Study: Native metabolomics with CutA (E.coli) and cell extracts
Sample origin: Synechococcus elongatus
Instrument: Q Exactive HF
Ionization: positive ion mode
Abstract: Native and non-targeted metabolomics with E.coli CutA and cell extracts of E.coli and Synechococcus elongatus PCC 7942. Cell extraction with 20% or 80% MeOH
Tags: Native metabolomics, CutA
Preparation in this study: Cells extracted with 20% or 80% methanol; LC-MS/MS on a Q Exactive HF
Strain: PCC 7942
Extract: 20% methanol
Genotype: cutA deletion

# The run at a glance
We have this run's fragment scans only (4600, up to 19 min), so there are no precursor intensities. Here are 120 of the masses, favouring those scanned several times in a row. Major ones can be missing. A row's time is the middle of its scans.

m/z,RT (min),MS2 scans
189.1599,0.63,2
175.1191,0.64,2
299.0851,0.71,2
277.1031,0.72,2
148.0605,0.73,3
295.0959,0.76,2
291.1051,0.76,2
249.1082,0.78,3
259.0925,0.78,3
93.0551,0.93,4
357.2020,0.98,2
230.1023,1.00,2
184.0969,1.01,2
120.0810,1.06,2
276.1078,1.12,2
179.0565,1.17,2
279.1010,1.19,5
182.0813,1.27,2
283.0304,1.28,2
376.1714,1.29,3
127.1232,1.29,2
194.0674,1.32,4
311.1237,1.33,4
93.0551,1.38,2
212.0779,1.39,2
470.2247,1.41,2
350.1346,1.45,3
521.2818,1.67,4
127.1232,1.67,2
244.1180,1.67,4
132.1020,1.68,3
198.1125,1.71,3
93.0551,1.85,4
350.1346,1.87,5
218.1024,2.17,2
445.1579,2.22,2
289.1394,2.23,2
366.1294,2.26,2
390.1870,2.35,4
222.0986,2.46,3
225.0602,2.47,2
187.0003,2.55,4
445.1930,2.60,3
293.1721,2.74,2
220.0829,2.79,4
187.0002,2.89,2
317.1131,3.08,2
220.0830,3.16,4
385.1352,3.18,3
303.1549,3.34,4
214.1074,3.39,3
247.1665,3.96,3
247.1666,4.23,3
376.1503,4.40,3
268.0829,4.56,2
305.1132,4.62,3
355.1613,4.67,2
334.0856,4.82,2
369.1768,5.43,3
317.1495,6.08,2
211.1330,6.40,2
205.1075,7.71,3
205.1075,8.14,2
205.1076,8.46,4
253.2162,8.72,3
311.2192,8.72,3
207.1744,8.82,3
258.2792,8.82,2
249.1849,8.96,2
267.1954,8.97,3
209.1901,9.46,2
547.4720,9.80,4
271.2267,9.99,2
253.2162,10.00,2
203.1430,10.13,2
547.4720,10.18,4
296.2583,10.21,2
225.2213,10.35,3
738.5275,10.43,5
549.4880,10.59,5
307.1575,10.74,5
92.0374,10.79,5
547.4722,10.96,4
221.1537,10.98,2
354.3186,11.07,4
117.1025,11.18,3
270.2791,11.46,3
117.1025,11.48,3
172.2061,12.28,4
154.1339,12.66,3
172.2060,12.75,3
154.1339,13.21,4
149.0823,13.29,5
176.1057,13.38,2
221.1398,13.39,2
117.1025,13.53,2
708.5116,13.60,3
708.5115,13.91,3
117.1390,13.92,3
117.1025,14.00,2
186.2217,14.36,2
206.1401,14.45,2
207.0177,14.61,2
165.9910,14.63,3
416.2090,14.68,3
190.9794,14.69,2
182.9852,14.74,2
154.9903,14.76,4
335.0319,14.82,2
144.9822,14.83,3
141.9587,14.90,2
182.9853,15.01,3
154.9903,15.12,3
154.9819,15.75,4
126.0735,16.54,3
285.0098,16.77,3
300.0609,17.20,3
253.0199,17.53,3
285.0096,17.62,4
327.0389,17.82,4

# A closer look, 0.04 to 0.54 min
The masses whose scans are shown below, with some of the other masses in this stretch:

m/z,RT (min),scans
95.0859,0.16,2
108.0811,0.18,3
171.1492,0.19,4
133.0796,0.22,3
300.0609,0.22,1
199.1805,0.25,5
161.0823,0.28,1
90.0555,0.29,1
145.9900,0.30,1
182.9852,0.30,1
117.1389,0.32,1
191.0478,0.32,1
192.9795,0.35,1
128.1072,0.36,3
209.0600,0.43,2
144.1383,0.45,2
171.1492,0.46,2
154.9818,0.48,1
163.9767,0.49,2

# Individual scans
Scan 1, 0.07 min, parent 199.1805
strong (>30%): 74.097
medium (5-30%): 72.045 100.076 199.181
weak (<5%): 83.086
Ion C11H23N2O+, likely [M+H]+ of C11H22N2O; structure open. Confidence 0.96. Likely class: Organic carbonic acids and derivatives.
Structure candidates for C11H22N2O [M+H]+, most likely first: 20% 3-cyclohexyl-1,1-diethylurea, CCN(CC)C(=O)NC1CCCCC1; 80% something else
Peaks: m/z 72.045 C3H6NO+ (C8H17N lost); m/z 74.097 C4H12N+ (C7H11NO lost); m/z 83.086 C6H11+ (C5H12N2O lost); m/z 100.076 C5H10NO+ (C6H13N lost); m/z 199.181 precursor

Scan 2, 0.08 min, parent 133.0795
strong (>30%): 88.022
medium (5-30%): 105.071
Ion C5H13N2S+, likely [M+H]+ of C5H12N2S; structure open. Confidence 0.99. Likely class: Thioureas.
Structure candidates for C5H12N2S [M+H]+, most likely first: 43% Tetramethylthiourea, CN(C)C(=S)N(C)C; 57% something else
Peaks: m/z 88.022 C3H6NS+ (C2H7N lost)

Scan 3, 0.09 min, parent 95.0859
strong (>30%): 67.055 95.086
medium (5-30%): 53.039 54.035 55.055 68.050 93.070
Composition C7H11+; not identified further. Confidence 1.00.
Peaks: m/z 53.039 C4H5+ (C3H6 lost); m/z 55.055 C4H7+ (C3H4 lost); m/z 67.055 C5H7+ (C2H4 lost); m/z 95.086 precursor

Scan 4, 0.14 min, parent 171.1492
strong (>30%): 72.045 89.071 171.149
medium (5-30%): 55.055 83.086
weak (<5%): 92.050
Ion C9H19N2O+, likely [M+H]+ of C9H18N2O; structure open. Confidence 0.91.
Structure candidates for C9H18N2O [M+H]+, most likely first: 28% 3-Cyclohexyl-1,1-dimethylurea, CN(C)C(=O)NC1CCCCC1; 72% something else
Peaks: m/z 55.055 C4H7+ (C5H12N2O lost); m/z 72.045 C3H6NO+ (C6H13N lost); m/z 83.086 C6H11+ (C3H8N2O lost); m/z 89.071 C3H9N2O+ (C6H10 lost); m/z 171.149 precursor

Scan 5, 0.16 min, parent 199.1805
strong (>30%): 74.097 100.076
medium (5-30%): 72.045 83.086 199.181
Ion C11H23N2O+, likely [M+H]+ of C11H22N2O; structure open. Confidence 0.96. Likely class: Organic carbonic acids and derivatives.
Structure candidates for C11H22N2O [M+H]+, most likely first: 20% 3-cyclohexyl-1,1-diethylurea, CCN(CC)C(=O)NC1CCCCC1; 80% something else
Peaks: m/z 72.045 C3H6NO+ (C8H17N lost); m/z 74.097 C4H12N+ (C7H11NO lost); m/z 83.086 C6H11+ (C5H12N2O lost); m/z 100.076 C5H10NO+ (C6H13N lost); m/z 199.181 precursor

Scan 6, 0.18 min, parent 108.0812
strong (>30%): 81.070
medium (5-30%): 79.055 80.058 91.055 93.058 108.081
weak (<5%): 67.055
Composition C7H10N+; not identified further. Confidence 0.99.
Peaks: m/z 79.055 C6H7+ (CH3N lost); m/z 81.070 C6H9+ (HCN lost); m/z 91.055 C7H7+ (NH3 lost); m/z 108.081 precursor

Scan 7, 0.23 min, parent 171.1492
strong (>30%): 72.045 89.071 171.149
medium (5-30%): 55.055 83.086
Ion C9H19N2O+, likely [M+H]+ of C9H18N2O; structure open. Confidence 0.91.
Structure candidates for C9H18N2O [M+H]+, most likely first: 28% 3-Cyclohexyl-1,1-dimethylurea, CN(C)C(=O)NC1CCCCC1; 72% something else
Peaks: m/z 55.055 C4H7+ (C5H12N2O lost); m/z 72.045 C3H6NO+ (C6H13N lost); m/z 83.086 C6H11+ (C3H8N2O lost); m/z 89.071 C3H9N2O+ (C6H10 lost); m/z 171.149 precursor

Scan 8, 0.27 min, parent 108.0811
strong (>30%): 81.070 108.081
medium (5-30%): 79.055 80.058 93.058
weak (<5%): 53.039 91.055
Composition C7H10N+; not identified further. Confidence 0.99.
Peaks: m/z 79.055 C6H7+ (CH3N lost); m/z 81.070 C6H9+ (HCN lost); m/z 108.081 precursor

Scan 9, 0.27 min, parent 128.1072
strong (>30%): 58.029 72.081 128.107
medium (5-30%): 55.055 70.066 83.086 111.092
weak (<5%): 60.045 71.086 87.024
Composition C7H14NO+; not identified further. Confidence 0.97.
Peaks: m/z 55.055 C4H7+ (C3H7NO lost); m/z 58.029 C2H4NO+ (C5H10 lost); m/z 60.045 C2H6NO+ (C5H8 lost); m/z 70.066 C4H8N+ (C3H6O lost); m/z 71.086 C5H11+ (C2H3NO lost); m/z 72.081 C4H10N+ (C3H4O lost); m/z 83.086 C6H11+ (CH3NO lost); m/z 128.107 precursor

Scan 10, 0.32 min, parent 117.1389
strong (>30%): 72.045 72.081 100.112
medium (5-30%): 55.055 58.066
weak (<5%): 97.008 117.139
Composition C6H17N2+; not identified further. Confidence 1.00. Likely class: Organonitrogen compounds.
Peaks: m/z 55.055 C4H7+; m/z 58.066 C3H8N+ (C3H9N lost); m/z 72.081 C4H10N+ (C2H7N lost); m/z 100.112 C6H14N+ (NH3 lost); m/z 117.139 precursor

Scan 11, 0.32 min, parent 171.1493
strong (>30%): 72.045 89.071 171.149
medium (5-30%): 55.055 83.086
Ion C9H19N2O+, likely [M+H]+ of C9H18N2O; structure open. Confidence 0.91.
Structure candidates for C9H18N2O [M+H]+, most likely first: 28% 3-Cyclohexyl-1,1-dimethylurea, CN(C)C(=O)NC1CCCCC1; 72% something else
Peaks: m/z 55.055 C4H7+ (C5H12N2O lost); m/z 72.045 C3H6NO+ (C6H13N lost); m/z 83.086 C6H11+ (C3H8N2O lost); m/z 89.071 C3H9N2O+ (C6H10 lost); m/z 171.149 precursor

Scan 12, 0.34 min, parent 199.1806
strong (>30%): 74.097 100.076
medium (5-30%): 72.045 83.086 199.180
Ion C11H23N2O+, likely [M+H]+ of C11H22N2O; structure open. Confidence 0.96. Likely class: Organic carbonic acids and derivatives.
Structure candidates for C11H22N2O [M+H]+, most likely first: 20% 3-cyclohexyl-1,1-diethylurea, CCN(CC)C(=O)NC1CCCCC1; 80% something else
Peaks: m/z 72.045 C3H6NO+ (C8H17N lost); m/z 74.097 C4H12N+ (C7H11NO lost); m/z 83.086 C6H11+ (C5H12N2O lost); m/z 100.076 C5H10NO+ (C6H13N lost); m/z 199.180 precursor

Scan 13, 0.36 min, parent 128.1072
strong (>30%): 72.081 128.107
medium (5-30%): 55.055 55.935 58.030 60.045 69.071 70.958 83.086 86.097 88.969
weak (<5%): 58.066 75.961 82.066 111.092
Composition C7H14NO+; not identified further. Confidence 0.97.
Peaks: m/z 55.055 C4H7+ (C3H7NO lost); m/z 58.030 C2H4NO+ (C5H10 lost); m/z 58.066 C3H8N+ (C4H6O lost); m/z 60.045 C2H6NO+ (C5H8 lost); m/z 69.071 C5H9+ (C2H5NO lost); m/z 72.081 C4H10N+ (C3H4O lost); m/z 82.066 C5H8N+ (C2H6O lost); m/z 83.086 C6H11+ (CH3NO lost); m/z 86.097 C5H12N+ (C2H2O lost); m/z 128.107 precursor

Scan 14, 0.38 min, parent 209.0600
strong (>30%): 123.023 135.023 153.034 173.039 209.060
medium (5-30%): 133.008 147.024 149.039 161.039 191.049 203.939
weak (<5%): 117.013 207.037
Level 4: C14H9O2+.

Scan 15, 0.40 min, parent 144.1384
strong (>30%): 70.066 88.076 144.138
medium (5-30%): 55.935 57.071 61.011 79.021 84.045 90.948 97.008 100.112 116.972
Ion C8H18NO+, likely [M+H]+ of C8H17NO; structure open. Confidence 0.90.
Peaks: m/z 57.071 C4H9+ (C4H9NO lost); m/z 70.066 C4H8N+ (C4H10O lost); m/z 88.076 C4H10NO+ (C4H8 lost); m/z 100.112 C6H14N+ (C2H4O lost); m/z 144.138 precursor

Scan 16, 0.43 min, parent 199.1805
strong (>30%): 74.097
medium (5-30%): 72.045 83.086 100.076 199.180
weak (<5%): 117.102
Ion C11H23N2O+, likely [M+H]+ of C11H22N2O; structure open. Confidence 0.96. Likely class: Organic carbonic acids and derivatives.
Structure candidates for C11H22N2O [M+H]+, most likely first: 20% 3-cyclohexyl-1,1-diethylurea, CCN(CC)C(=O)NC1CCCCC1; 80% something else
Peaks: m/z 72.045 C3H6NO+ (C8H17N lost); m/z 74.097 C4H12N+ (C7H11NO lost); m/z 83.086 C6H11+ (C5H12N2O lost); m/z 100.076 C5H10NO+ (C6H13N lost); m/z 199.180 precursor

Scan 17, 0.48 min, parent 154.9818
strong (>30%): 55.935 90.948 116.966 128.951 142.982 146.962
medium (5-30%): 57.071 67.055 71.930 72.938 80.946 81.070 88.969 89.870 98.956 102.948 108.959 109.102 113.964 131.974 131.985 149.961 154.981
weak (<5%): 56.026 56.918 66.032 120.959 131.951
Likely inorganic or metal-containing ion. Confidence 0.80.

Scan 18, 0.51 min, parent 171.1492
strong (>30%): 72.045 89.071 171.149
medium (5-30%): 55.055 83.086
Ion C9H19N2O+, likely [M+H]+ of C9H18N2O; structure open. Confidence 0.91.
Structure candidates for C9H18N2O [M+H]+, most likely first: 28% 3-Cyclohexyl-1,1-dimethylurea, CN(C)C(=O)NC1CCCCC1; 72% something else
Peaks: m/z 55.055 C4H7+ (C5H12N2O lost); m/z 72.045 C3H6NO+ (C6H13N lost); m/z 83.086 C6H11+ (C3H8N2O lost); m/z 89.071 C3H9N2O+ (C6H10 lost); m/z 171.149 precursor

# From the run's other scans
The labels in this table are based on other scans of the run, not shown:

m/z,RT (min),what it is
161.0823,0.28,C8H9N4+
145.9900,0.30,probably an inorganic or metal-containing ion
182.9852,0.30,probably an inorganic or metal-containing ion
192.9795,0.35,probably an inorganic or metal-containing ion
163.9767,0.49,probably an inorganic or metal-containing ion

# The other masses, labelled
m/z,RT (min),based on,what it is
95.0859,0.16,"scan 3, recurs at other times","C7H11+ (perhaps background, or a peak's tail)"
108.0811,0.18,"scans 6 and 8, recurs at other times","C7H10N+ (perhaps background, or a peak's tail)"
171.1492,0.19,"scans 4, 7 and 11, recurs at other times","probably C9H18N2O [M+H]+ (perhaps background, or a peak's tail)"
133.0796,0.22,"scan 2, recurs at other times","probably C5H12N2S [M+H]+ (perhaps background, or a peak's tail)"
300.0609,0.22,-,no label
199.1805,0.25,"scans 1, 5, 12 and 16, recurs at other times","probably C11H22N2O [M+H]+ (perhaps background, or a peak's tail)"
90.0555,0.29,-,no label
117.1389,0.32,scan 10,C6H17N2+
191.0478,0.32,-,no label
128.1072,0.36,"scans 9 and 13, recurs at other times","C7H14NO+ (perhaps background, or a peak's tail)"
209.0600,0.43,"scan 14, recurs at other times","C14H9O2+ (perhaps background, or a peak's tail)"
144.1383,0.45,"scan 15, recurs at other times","probably C8H17NO [M+H]+ (perhaps background, or a peak's tail)"
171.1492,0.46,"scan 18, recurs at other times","probably C9H18N2O [M+H]+ (perhaps background, or a peak's tail)"
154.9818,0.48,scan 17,probably an inorganic or metal-containing ion